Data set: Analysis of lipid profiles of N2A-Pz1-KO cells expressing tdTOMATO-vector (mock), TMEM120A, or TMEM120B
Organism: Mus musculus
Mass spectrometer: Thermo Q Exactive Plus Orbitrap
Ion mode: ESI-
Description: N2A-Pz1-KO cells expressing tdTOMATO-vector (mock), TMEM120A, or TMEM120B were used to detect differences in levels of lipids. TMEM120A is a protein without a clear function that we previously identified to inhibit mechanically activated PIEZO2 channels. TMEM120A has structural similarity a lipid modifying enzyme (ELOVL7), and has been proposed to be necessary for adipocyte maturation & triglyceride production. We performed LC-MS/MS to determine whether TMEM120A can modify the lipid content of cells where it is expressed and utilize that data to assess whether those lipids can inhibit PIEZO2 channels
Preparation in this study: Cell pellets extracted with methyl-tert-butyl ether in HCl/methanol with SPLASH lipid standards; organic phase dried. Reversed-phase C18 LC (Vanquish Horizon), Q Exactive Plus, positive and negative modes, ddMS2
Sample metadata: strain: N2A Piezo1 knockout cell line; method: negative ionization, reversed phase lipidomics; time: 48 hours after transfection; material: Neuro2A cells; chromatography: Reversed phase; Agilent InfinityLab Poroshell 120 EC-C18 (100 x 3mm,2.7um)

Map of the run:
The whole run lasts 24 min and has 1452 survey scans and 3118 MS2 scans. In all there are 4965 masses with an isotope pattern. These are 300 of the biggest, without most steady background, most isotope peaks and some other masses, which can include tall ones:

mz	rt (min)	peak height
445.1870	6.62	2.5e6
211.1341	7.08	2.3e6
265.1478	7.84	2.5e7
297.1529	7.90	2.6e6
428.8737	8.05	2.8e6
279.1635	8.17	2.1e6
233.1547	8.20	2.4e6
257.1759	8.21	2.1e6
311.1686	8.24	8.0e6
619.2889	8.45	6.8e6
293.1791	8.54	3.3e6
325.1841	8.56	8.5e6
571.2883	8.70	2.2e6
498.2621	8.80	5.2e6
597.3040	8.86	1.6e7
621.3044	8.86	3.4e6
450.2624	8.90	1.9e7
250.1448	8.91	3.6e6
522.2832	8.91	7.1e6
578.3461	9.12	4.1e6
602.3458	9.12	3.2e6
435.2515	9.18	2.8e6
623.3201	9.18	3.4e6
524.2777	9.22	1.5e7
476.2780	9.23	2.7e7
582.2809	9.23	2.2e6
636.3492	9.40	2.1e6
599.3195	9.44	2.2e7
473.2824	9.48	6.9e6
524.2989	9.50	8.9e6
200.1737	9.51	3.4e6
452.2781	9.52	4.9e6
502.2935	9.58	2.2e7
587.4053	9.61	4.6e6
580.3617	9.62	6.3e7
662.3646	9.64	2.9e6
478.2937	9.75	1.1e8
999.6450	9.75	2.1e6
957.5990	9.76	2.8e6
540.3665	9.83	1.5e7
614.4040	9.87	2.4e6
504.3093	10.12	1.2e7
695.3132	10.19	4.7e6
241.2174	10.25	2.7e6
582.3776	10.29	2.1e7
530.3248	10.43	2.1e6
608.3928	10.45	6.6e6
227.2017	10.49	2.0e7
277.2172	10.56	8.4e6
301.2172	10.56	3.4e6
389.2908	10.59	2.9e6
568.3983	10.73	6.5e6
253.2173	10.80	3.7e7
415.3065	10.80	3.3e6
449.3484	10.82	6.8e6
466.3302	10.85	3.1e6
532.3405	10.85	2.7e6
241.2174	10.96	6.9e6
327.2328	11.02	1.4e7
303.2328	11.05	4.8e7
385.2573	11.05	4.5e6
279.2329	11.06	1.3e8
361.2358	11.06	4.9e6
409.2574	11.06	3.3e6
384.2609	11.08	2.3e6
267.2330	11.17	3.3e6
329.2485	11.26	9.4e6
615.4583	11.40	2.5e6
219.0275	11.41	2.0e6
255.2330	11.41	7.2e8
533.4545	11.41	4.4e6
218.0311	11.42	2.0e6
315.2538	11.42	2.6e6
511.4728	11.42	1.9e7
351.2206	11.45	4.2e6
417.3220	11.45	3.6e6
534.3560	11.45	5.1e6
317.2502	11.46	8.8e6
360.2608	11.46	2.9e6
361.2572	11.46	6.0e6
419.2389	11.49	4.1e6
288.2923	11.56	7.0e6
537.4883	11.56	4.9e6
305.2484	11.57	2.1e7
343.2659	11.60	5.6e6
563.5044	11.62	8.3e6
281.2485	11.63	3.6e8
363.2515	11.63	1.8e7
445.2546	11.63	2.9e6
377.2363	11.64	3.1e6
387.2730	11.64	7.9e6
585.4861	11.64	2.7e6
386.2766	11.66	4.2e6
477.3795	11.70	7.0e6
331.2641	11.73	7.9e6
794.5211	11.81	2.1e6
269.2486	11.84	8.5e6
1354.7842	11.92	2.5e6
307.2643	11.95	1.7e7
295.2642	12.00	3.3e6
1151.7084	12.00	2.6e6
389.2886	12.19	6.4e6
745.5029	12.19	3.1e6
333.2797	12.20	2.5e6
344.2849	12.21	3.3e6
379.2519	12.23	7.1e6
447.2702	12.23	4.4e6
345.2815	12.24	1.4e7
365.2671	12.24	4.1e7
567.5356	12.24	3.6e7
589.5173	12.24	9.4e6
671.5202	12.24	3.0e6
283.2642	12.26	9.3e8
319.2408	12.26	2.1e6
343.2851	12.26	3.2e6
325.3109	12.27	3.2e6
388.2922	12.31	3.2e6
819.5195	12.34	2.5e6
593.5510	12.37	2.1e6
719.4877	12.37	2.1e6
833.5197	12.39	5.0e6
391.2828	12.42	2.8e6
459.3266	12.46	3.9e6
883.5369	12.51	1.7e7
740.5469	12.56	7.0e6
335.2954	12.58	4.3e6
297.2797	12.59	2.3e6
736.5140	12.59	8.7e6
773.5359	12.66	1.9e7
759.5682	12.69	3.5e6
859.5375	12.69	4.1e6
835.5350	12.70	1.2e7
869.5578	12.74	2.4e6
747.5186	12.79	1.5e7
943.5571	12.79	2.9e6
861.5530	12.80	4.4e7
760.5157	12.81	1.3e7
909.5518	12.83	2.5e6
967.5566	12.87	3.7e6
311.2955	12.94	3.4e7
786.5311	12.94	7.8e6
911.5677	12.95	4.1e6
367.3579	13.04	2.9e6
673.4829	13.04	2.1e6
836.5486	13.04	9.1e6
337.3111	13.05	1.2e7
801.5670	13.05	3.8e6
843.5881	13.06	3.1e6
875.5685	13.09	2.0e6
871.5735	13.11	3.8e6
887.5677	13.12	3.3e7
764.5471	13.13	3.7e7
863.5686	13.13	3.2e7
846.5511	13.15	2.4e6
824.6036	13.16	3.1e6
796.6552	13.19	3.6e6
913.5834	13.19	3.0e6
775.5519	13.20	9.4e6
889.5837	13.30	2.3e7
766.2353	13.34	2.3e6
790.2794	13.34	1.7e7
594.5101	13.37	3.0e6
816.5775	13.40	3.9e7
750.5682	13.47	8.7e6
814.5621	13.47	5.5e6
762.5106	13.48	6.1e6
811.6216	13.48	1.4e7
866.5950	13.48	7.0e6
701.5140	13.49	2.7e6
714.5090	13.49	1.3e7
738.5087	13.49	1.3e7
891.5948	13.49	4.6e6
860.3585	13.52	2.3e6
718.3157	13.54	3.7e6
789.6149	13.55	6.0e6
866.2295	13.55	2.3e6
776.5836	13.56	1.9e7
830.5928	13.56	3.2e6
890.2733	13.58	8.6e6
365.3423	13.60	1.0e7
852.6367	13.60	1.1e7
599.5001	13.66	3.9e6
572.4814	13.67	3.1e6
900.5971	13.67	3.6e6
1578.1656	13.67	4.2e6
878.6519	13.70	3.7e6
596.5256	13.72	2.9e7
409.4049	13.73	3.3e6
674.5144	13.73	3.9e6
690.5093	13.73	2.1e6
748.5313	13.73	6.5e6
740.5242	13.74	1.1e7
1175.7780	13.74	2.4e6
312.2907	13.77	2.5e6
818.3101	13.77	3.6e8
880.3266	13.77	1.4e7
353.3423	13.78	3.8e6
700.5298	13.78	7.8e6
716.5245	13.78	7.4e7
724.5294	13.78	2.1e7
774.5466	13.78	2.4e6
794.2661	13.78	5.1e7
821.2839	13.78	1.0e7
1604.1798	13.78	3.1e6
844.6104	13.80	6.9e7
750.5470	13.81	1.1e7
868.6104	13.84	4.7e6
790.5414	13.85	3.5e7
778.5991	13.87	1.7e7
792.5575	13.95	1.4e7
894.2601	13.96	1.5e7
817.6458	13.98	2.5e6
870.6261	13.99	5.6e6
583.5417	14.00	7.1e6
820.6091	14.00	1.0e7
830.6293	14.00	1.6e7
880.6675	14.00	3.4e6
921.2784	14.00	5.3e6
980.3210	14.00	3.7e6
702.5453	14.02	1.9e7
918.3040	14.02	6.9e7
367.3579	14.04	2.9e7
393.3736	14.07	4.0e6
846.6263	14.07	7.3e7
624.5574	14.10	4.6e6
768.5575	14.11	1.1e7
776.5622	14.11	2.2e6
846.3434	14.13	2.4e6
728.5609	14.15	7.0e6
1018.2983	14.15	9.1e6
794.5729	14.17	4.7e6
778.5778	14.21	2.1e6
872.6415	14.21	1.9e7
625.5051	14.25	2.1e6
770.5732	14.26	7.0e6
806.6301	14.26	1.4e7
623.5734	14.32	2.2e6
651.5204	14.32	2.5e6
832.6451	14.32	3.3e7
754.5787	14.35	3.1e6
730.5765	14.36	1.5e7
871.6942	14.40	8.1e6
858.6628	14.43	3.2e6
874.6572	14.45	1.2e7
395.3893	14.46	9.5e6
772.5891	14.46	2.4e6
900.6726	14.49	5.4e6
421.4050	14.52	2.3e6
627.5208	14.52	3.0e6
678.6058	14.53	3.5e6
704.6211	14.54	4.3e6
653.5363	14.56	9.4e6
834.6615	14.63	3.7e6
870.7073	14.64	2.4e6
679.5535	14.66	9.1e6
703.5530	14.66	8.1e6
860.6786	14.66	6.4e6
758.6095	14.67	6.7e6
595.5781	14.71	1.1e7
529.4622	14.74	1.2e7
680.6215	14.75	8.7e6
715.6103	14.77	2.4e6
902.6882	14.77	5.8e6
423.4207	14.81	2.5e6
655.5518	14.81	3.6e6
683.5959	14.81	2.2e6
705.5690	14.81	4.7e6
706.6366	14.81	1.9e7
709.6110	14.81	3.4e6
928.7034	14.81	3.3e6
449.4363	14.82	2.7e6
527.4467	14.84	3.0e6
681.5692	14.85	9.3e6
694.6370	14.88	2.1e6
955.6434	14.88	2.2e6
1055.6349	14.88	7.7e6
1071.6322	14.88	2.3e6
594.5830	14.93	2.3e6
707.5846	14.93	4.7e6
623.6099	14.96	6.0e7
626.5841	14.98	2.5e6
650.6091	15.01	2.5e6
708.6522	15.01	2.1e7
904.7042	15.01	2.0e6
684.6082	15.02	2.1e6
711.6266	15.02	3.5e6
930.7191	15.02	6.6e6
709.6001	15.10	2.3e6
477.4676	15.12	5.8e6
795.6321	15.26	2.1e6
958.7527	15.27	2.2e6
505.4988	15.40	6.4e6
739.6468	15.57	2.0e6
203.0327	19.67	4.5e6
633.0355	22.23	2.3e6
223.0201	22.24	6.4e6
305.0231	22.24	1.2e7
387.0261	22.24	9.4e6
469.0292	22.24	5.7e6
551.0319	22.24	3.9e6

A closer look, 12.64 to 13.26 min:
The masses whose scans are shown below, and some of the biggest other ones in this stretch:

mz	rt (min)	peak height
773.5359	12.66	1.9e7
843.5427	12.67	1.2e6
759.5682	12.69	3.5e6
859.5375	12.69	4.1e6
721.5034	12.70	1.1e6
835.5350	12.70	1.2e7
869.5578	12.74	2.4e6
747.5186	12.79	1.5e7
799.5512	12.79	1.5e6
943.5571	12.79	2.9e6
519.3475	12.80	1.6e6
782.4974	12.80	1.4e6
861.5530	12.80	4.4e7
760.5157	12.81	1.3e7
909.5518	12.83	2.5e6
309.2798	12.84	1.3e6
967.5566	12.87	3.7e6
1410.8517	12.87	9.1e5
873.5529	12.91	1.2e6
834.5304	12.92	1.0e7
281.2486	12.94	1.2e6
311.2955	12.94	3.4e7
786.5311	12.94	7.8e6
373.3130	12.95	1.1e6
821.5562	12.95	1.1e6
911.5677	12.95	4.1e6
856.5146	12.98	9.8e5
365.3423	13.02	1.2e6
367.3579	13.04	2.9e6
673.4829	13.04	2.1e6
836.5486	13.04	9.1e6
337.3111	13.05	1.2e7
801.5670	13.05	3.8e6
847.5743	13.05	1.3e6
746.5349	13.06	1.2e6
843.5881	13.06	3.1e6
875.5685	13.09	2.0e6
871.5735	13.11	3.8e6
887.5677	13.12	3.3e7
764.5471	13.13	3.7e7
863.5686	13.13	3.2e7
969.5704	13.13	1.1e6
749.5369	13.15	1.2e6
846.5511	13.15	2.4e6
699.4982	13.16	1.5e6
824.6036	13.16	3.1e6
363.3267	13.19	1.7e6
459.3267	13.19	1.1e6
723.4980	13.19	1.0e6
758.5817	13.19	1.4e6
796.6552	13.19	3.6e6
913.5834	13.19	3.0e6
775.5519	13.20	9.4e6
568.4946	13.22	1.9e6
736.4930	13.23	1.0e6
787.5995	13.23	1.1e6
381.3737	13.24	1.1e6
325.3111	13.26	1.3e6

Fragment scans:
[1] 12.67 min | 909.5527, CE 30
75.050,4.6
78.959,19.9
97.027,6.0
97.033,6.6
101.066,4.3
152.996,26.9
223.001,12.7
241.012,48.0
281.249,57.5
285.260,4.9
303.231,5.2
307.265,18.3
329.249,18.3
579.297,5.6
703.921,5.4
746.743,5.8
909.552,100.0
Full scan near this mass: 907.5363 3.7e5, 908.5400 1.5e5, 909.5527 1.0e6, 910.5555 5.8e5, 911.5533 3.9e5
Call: Level 3: PI 18:1_22:5 | C49H83O13P | [M-H]-.
Peak assignments:
  m/z 78.959 O3P-
  m/z 152.996 C3H6O5P-
  m/z 223.001 C6H8O7P-
  m/z 241.012 C6H10O8P-
  m/z 281.249 C18H33O2-
  m/z 285.260 C21H33-
  m/z 303.231 C20H31O2-
  m/z 307.265 C20H35O2-
  m/z 329.249 C22H33O2-
  m/z 579.297 C27H48O11P-
  m/z 909.552 C49H82O13P- (precursor)

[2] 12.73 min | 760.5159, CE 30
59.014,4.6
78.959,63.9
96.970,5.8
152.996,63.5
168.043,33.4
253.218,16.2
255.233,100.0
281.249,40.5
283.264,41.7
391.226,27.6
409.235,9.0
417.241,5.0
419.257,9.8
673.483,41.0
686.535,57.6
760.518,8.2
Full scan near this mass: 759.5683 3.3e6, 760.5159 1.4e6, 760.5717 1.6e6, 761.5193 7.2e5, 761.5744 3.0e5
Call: Likely formula C40H76NO10P ([M-H]-, ion C40H75NO10P-). Likely class: Glycerophospholipids.
Peak assignments:
  m/z 59.014 C2H3O2-
  m/z 78.959 O3P-
  m/z 96.970 H2O4P-
  m/z 152.996 C3H6O5P-
  m/z 168.043 C4H11NO4P-
  m/z 253.218 C16H29O2-
  m/z 255.233 C16H31O2-
  m/z 281.249 C18H33O2-
  m/z 283.264 C18H35O2-
  m/z 409.235 C19H38O7P-
  m/z 419.257 C21H40O6P-
  m/z 673.483 C37H70O8P-
  m/z 760.518 C40H75NO10P- (precursor)

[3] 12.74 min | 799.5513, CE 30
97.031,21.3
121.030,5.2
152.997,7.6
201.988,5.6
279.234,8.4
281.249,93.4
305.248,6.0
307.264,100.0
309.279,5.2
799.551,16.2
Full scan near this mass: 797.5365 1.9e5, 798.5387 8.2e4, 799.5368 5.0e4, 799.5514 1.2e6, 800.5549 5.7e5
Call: Fragments are those of a phosphatidylglycerol (or its isomer BMP). Mass fits PG 18:1_20:2, C44H81O10P, as [M-H]-.
Peak assignments:
  m/z 97.031 C5H5O2-
  m/z 121.030 C7H5O2-
  m/z 152.997 C3H6O5P-
  m/z 279.234 C18H31O2-
  m/z 281.249 C18H33O2-
  m/z 305.248 C20H33O2-
  m/z 307.264 C20H35O2-
  m/z 309.279 C20H37O2-
  m/z 799.551 C44H80O10P- (precursor)

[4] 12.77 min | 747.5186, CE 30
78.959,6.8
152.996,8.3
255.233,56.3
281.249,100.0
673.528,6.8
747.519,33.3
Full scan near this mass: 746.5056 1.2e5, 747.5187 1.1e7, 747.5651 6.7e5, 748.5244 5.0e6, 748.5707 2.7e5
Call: PG 16:0_18:1, C40H77O10P, [M-H]-; phosphatidylglycerol (or its isomer BMP) by its class-specific fragments.
Peak assignments:
  m/z 78.959 O3P-
  m/z 152.996 C3H6O5P-
  m/z 255.233 C16H31O2-
  m/z 281.249 C18H33O2-
  m/z 747.519 C40H76O10P- (precursor)

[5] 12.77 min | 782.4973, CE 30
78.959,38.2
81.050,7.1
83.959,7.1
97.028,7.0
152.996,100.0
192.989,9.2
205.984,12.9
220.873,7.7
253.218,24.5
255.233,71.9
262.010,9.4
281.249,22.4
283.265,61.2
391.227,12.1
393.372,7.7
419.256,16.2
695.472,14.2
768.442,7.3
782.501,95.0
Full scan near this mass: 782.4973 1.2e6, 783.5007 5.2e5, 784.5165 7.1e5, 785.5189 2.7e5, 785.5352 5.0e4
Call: Comes out with scan 2, and the two masses fit one molecule, C40H76NO10P, as [M-H]- there and [M+Na-2H]- here. [M+Na-2H]- of PS 34:1, C40H76NO10P. Another ion of the same compound would help confirm this.
Peak assignments:
  m/z 78.959 O3P-
  m/z 97.028 C3H6NaO2-
  m/z 192.989 C3H7NaO6P-
  m/z 205.984 C3H6NNaO6P-
  m/z 253.218 C16H29O2-
  m/z 255.233 C16H31O2-
  m/z 262.010 C6H10NNaO7P-
  m/z 281.249 C18H33O2-
  m/z 283.265 C18H35O2-
  m/z 782.501 C40H74NNaO10P- (precursor)

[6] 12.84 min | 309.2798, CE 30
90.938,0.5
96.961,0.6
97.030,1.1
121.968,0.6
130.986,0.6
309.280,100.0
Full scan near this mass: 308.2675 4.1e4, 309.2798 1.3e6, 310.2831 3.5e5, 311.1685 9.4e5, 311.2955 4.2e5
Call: Best ion formula, uncertain: C20H37O2-.

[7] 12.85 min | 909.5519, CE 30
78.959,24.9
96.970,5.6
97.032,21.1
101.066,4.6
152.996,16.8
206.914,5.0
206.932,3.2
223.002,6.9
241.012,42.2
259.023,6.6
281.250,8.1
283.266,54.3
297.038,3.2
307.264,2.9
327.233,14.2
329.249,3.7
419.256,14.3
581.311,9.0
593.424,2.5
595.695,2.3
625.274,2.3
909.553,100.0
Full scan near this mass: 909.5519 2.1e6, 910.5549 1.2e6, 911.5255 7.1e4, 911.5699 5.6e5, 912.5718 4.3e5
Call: Level 3: PI 18:0_22:6 | C49H83O13P | [M-H]-.
Peak assignments:
  m/z 78.959 O3P-
  m/z 96.970 H2O4P-
  m/z 152.996 C3H6O5P-
  m/z 223.002 C6H8O7P-
  m/z 241.012 C6H10O8P-
  m/z 281.250 C18H33O2-
  m/z 283.266 C18H35O2-
  m/z 297.038 C9H14O9P-
  m/z 307.264 C20H35O2-
  m/z 329.249 C22H33O2-
  m/z 419.256 C21H40O6P-
  m/z 581.311 C27H50O11P-
  m/z 625.274 C31H46O11P-
  m/z 909.553 C49H82O13P- (precursor)

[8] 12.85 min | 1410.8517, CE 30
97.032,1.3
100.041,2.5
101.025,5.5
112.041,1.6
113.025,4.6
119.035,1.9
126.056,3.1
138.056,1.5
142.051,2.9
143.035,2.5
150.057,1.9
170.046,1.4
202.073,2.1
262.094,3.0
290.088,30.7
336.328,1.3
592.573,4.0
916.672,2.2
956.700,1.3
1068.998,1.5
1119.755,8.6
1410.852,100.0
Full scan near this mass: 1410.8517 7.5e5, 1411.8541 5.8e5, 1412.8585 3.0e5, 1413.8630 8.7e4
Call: Ion formula C69H124N3O26-; adduct and structure open.
Peak assignments:
  m/z 100.041 C4H6NO2-
  m/z 101.025 C4H5O3-
  m/z 112.041 C5H6NO2-
  m/z 113.025 C5H5O3-
  m/z 119.035 C4H7O4-
  m/z 126.056 C6H8NO2-
  m/z 138.056 C7H8NO2-
  m/z 142.051 C6H8NO3-
  m/z 143.035 C6H7O4-
  m/z 150.057 C8H8NO2-
  m/z 170.046 C7H8NO4-
  m/z 202.073 C8H12NO5-
  m/z 262.094 C10H16NO7-
  m/z 290.088 C11H16NO8-
  m/z 336.328 C22H42NO-
  m/z 1410.852 C69H124N3O26- (precursor)

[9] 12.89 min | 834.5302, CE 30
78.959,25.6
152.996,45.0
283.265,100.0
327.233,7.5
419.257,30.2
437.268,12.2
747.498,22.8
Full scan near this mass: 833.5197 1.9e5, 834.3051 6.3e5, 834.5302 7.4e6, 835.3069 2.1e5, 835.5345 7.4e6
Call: Fragments are those of a phosphatidylserine. Mass fits PS 18:0_22:6, C46H78NO10P, as [M-H]-.
Peak assignments:
  m/z 78.959 O3P-
  m/z 152.996 C3H6O5P-
  m/z 283.265 C18H35O2-
  m/z 327.233 C22H31O2-
  m/z 747.498 C43H72O8P-

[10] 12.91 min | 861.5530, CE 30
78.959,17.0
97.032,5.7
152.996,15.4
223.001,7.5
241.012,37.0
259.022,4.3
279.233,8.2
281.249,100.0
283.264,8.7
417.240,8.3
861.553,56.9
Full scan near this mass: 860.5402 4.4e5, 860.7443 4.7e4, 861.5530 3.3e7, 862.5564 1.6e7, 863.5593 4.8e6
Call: The fragments point to phosphatidylinositol: PI 18:1_18:1, C45H83O13P, [M-H]-.
Peak assignments:
  m/z 78.959 O3P-
  m/z 152.996 C3H6O5P-
  m/z 223.001 C6H8O7P-
  m/z 241.012 C6H10O8P-
  m/z 259.022 C6H12O9P-
  m/z 279.233 C18H31O2-
  m/z 281.249 C18H33O2-
  m/z 283.264 C18H35O2-
  m/z 417.240 C21H38O6P-
  m/z 861.553 C45H82O13P- (precursor)

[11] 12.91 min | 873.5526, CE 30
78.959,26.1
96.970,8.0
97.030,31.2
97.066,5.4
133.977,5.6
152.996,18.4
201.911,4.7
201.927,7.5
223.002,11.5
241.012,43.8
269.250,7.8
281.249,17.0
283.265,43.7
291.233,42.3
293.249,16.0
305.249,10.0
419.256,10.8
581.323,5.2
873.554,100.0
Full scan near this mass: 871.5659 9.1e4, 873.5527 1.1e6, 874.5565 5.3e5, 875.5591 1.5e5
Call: Level 3: PI 37:3 | C46H83O13P | [M-H]-.
Peak assignments:
  m/z 78.959 O3P-
  m/z 96.970 H2O4P-
  m/z 97.030 C5H5O2-
  m/z 97.066 C6H9O-
  m/z 152.996 C3H6O5P-
  m/z 223.002 C6H8O7P-
  m/z 241.012 C6H10O8P-
  m/z 269.250 C17H33O2-
  m/z 281.249 C18H33O2-
  m/z 283.265 C18H35O2-
  m/z 291.233 C19H31O2-
  m/z 293.249 C19H33O2-
  m/z 305.249 C20H33O2-
  m/z 581.323 C31H50O8P-
  m/z 873.554 C46H82O13P- (precursor)

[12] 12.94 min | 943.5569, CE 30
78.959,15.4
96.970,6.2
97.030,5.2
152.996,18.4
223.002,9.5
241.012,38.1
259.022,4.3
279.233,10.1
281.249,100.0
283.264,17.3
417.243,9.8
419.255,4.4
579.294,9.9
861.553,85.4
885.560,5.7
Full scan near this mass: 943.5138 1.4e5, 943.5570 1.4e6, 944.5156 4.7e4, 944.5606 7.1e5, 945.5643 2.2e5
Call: Comes out with scan 10, and together they fit one molecule, C45H83O13P, as [M-H]- there and [M-H+CH3COONa]- here. Without that clue: Tentatively the lipid PI 37:2 (C46H85O13P, [M-H+HCOONa]-). Another ion of the same compound would help confirm this.
Peak assignments:
  m/z 78.959 O3P-
  m/z 96.970 H2O4P-
  m/z 97.030 C5H5O2-
  m/z 279.233 C18H31O2-
  m/z 281.249 C18H33O2-
  m/z 283.264 C18H35O2-

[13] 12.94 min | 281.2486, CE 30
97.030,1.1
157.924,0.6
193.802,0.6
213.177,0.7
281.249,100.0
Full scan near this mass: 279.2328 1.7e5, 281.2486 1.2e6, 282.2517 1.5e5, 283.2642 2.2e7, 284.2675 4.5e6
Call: Best ion formula, uncertain: C18H33O2-.

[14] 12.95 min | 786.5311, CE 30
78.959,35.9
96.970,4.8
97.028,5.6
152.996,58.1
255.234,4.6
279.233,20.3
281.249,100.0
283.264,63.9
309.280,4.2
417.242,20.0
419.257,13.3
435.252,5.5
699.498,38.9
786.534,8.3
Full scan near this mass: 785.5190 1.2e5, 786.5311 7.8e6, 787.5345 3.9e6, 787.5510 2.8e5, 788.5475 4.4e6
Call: [M-H]- of PS 18:1_18:1, C42H78NO10P (rule-based lipid annotation). Chain lengths come from the fragments; sn-positions and double-bond positions are open.
Peak assignments:
  m/z 78.959 O3P-
  m/z 96.970 H2O4P-
  m/z 152.996 C3H6O5P-
  m/z 255.234 C16H31O2-
  m/z 279.233 C18H31O2-
  m/z 281.249 C18H33O2-
  m/z 283.264 C18H35O2-
  m/z 309.280 C20H37O2-
  m/z 435.252 C21H40O7P-
  m/z 699.498 C39H72O8P-
  m/z 786.534 C42H77NO10P- (precursor)

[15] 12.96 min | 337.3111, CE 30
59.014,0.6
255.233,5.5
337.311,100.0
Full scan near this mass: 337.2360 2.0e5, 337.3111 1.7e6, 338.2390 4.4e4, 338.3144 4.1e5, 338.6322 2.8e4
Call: Likely formula C22H42O2 ([M-H]-, ion C22H41O2-).
Peak assignments:
  m/z 59.014 C2H3O2-
  m/z 255.233 C16H31O2-
  m/z 337.311 C22H41O2- (precursor)

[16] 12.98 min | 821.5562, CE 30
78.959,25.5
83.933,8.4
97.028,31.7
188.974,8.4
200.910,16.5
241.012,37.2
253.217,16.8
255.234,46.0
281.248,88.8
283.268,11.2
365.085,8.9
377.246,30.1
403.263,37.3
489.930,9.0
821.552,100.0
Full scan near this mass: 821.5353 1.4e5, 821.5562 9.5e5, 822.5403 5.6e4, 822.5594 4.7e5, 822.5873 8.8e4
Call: Ion formula C43H82O12P-; adduct and structure open.
Peak assignments:
  m/z 78.959 O3P-
  m/z 241.012 C6H10O8P-
  m/z 253.217 C16H29O2-
  m/z 255.234 C16H31O2-
  m/z 281.248 C18H33O2-
  m/z 365.085 C10H22O12P-
  m/z 821.552 C43H82O12P- (precursor)

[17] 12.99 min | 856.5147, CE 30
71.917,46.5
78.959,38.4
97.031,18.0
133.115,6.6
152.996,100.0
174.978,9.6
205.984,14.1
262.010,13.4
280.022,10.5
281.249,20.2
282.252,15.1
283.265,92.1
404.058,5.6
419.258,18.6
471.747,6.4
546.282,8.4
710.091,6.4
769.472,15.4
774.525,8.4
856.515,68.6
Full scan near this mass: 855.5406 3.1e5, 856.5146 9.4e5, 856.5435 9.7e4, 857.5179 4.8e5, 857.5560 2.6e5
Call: Elutes with scan 9, and the two masses fit one molecule, C46H78NO10P, as [M-H]- there and [M+Na-2H]- here. [M+Na-2H]- of PS 40:6, C46H78NO10P. Another ion of the same compound would help confirm this.
Peak assignments:
  m/z 78.959 O3P-
  m/z 174.978 C3H5NaO5P-
  m/z 205.984 C3H6NNaO6P-
  m/z 262.010 C6H10NNaO7P-
  m/z 281.249 C18H33O2-
  m/z 283.265 C18H35O2-
  m/z 856.515 C46H76NNaO10P- (precursor)

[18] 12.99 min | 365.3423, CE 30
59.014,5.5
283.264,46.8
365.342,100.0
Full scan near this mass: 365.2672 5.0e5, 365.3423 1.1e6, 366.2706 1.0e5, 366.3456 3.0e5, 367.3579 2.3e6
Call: Ion formula C24H45O2-; adduct and structure open.
Peak assignments:
  m/z 59.014 C2H3O2-
  m/z 283.264 C18H35O2-
  m/z 365.342 C24H45O2- (precursor)

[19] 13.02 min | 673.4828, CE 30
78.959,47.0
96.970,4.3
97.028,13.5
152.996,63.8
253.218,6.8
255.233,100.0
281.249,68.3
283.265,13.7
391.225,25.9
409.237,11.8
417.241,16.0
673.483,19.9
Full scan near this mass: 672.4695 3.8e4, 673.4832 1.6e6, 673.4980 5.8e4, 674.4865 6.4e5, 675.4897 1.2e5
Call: PA 16:0_18:1, C37H71O8P, [M-H]-; phosphatidic acid by its class-specific fragments.
Peak assignments:
  m/z 78.959 O3P-
  m/z 96.970 H2O4P-
  m/z 97.028 C5H5O2-
  m/z 152.996 C3H6O5P-
  m/z 253.218 C16H29O2-
  m/z 255.233 C16H31O2-
  m/z 281.249 C18H33O2-
  m/z 283.265 C18H35O2-
  m/z 391.225 C19H36O6P-
  m/z 409.237 C19H38O7P-
  m/z 417.241 C21H38O6P-
  m/z 673.483 C37H70O8P- (precursor)

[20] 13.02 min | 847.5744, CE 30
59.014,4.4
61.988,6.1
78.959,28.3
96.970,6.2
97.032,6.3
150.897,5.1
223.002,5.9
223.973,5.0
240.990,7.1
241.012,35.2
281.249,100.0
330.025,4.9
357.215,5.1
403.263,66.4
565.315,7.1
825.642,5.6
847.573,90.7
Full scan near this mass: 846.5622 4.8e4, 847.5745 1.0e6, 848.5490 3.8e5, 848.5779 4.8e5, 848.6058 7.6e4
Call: Ion formula C45H84O12P-; adduct and structure open.
Peak assignments:
  m/z 59.014 C2H3O2-
  m/z 78.959 O3P-
  m/z 96.970 H2O4P-
  m/z 240.990 C9H6O6P-
  m/z 241.012 C6H10O8P-
  m/z 281.249 C18H33O2-
  m/z 357.215 C15H33O9-
  m/z 565.315 C27H50O10P-
  m/z 847.573 C45H84O12P- (precursor)

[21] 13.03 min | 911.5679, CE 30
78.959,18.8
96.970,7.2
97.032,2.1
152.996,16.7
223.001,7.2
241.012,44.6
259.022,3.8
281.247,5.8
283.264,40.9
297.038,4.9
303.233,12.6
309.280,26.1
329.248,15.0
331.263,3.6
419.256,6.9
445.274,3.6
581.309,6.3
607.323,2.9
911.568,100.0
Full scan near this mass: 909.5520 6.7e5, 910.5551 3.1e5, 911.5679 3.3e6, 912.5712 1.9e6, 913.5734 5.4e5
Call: phosphatidylinositol; PI 40:5; C49H85O13P; [M-H]-. Sum composition; the individual chains are not resolved.
Peak assignments:
  m/z 78.959 O3P-
  m/z 96.970 H2O4P-
  m/z 152.996 C3H6O5P-
  m/z 223.001 C6H8O7P-
  m/z 241.012 C6H10O8P-
  m/z 259.022 C6H12O9P-
  m/z 281.247 C18H33O2-
  m/z 283.264 C18H35O2-
  m/z 303.233 C20H31O2-
  m/z 309.280 C20H37O2-
  m/z 329.248 C22H33O2-
  m/z 331.263 C22H35O2-
  m/z 419.256 C21H40O6P-
  m/z 581.309 C27H50O11P-
  m/z 607.323 C29H52O11P-
  m/z 911.568 C49H84O13P- (precursor)

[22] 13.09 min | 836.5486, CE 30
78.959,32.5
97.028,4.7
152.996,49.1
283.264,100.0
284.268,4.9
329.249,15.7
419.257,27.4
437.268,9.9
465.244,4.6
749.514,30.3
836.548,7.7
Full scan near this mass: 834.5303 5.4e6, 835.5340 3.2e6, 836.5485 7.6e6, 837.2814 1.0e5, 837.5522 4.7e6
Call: Level 3: PS 18:0_22:5 | C46H80NO10P | [M-H]-.
Peak assignments:
  m/z 78.959 O3P-
  m/z 152.996 C3H6O5P-
  m/z 283.264 C18H35O2-
  m/z 329.249 C22H33O2-
  m/z 465.244 C25H38O6P-
  m/z 749.514 C43H74O8P-
  m/z 836.548 C46H79NO10P- (precursor)

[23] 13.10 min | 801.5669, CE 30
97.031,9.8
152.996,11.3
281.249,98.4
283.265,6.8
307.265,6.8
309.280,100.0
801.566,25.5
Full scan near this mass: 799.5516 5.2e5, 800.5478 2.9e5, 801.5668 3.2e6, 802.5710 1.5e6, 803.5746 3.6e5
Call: PG 18:1_20:1, C44H83O10P, [M-H]-; phosphatidylglycerol (or its isomer BMP) by its class-specific fragments.
Peak assignments:
  m/z 152.996 C3H6O5P-
  m/z 281.249 C18H33O2-
  m/z 283.265 C18H35O2-
  m/z 307.265 C20H35O2-
  m/z 309.280 C20H37O2-
  m/z 801.566 C44H82O10P- (precursor)

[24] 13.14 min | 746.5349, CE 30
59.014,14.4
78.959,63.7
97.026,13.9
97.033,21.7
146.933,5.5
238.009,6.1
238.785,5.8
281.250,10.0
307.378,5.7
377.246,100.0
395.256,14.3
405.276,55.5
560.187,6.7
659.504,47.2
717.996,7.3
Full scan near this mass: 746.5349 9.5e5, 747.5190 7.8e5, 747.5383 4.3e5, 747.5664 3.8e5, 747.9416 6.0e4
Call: Likely formula C40H78NO9P ([M-H]-, ion C40H77NO9P-).
Peak assignments:
  m/z 59.014 C2H3O2-
  m/z 78.959 O3P-
  m/z 281.250 C18H33O2-
  m/z 395.256 C19H40O6P-
  m/z 405.276 C21H42O5P-
  m/z 659.504 C37H72O7P-

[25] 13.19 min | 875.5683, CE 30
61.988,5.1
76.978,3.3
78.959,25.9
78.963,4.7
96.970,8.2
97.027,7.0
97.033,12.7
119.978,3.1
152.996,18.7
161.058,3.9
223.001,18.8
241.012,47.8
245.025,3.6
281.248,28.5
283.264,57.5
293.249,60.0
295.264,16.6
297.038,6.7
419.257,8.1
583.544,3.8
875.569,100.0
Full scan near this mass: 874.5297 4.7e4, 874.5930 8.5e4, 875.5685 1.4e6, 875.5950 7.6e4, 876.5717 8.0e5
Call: phosphatidylinositol; PI 18:0_19:2; C46H85O13P; [M-H]-.
Peak assignments:
  m/z 78.959 O3P-
  m/z 96.970 H2O4P-
  m/z 152.996 C3H6O5P-
  m/z 223.001 C6H8O7P-
  m/z 241.012 C6H10O8P-
  m/z 281.248 C18H33O2-
  m/z 283.264 C18H35O2-
  m/z 293.249 C19H33O2-
  m/z 295.264 C19H35O2-
  m/z 297.038 C9H14O9P-
  m/z 583.544 C40H71O2-
  m/z 875.569 C46H84O13P- (precursor)

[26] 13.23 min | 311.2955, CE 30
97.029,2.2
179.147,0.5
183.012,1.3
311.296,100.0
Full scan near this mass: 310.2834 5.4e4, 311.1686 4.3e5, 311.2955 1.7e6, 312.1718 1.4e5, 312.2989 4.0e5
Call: Best ion formula, uncertain: C20H39O2-.

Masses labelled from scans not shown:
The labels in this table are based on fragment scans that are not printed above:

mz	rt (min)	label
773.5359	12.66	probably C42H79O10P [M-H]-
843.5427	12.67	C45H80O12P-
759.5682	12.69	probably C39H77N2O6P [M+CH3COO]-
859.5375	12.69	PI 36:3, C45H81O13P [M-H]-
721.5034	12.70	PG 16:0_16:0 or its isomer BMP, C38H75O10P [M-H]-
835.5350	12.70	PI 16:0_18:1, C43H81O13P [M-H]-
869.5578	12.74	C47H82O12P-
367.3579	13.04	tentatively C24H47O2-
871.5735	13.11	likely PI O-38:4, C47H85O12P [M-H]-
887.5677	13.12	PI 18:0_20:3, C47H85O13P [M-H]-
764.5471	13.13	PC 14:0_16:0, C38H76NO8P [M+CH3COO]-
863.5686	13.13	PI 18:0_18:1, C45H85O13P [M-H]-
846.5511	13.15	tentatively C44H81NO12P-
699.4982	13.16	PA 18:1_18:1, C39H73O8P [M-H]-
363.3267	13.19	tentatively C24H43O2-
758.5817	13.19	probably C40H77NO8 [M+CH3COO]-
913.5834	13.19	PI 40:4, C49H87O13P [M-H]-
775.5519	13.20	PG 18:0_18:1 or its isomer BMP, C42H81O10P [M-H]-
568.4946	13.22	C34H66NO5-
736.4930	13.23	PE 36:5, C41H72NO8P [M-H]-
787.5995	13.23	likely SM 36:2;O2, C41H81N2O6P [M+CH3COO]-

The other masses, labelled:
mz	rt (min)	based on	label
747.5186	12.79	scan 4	PG 16:0_18:1 or its isomer BMP, C40H77O10P [M-H]-
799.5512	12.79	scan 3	PG 18:1_20:2 or its isomer BMP, C44H81O10P [M-H]-
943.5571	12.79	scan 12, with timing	tentatively PI 37:2, C46H85O13P [M-H+HCOONa]-, though it may just be [M-H+CH3COONa]- of the molecule that gives 861.5530 (PI 18:1_18:1)
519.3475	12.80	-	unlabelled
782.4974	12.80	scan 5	likely PS 34:1, C40H76NO10P [M+Na-2H]-
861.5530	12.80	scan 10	PI 18:1_18:1, C45H83O13P [M-H]-
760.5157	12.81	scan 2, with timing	probably [M-H]- of the molecule that gives 782.4974 (likely PS 34:1)
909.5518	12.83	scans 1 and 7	PI 18:1_22:5, C49H83O13P [M-H]-
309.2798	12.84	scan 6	tentatively C20H37O2-
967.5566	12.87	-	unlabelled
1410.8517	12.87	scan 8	C69H124N3O26-
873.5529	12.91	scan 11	PI 37:3, C46H83O13P [M-H]-
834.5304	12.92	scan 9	PS 18:0_22:6, C46H78NO10P [M-H]-
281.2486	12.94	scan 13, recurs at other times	tentatively C18H33O2- (perhaps background, or a peak's tail)
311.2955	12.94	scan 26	tentatively C20H39O2-
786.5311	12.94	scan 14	PS 18:1_18:1, C42H78NO10P [M-H]-
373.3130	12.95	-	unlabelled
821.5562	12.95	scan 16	C43H82O12P-
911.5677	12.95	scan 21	PI 40:5, C49H85O13P [M-H]-
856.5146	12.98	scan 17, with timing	probably [M+Na-2H]- of the molecule that gives 834.5304 (PS 18:0_22:6)
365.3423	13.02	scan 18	C24H45O2-
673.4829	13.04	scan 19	PA 16:0_18:1, C37H71O8P [M-H]-
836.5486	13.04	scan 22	PS 18:0_22:5, C46H80NO10P [M-H]-
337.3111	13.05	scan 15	probably C22H42O2 [M-H]-
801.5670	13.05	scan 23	PG 18:1_20:1 or its isomer BMP, C44H83O10P [M-H]-
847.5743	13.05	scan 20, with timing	probably [M+HCOO]- of the molecule that gives 801.5670 (PG 18:1_20:1 or its isomer BMP)
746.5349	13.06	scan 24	probably C40H78NO9P [M-H]-
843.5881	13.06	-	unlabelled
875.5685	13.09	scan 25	PI 18:0_19:2, C46H85O13P [M-H]-
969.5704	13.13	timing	probably [M-H+CH3COONa]- of the molecule that gives 887.5677 (PI 18:0_20:3)
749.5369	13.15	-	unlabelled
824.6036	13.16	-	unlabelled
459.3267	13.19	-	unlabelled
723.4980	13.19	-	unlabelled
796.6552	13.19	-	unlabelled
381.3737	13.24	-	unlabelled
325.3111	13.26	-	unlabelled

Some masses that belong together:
- At 12.80 min, 2 masses probably come from one molecule, likely PS 34:1 (C40H76NO10P): 782.4974 [M+Na-2H]- and 760.5157 [M-H]-.
- At 12.92 min, 2 masses probably come from one molecule, PS 18:0_22:6 (C46H78NO10P): 834.5304 [M-H]- and 856.5146 [M+Na-2H]-.
- At 13.05 min, 2 masses probably come from one molecule, PG 18:1_20:1 or its isomer BMP (C44H83O10P): 801.5670 [M-H]- and 847.5743 [M+HCOO]-.
- At 13.12 min, 2 masses probably come from one molecule, PI 18:0_20:3 (C47H85O13P): 887.5677 [M-H]- and 969.5704 [M-H+CH3COONa]-.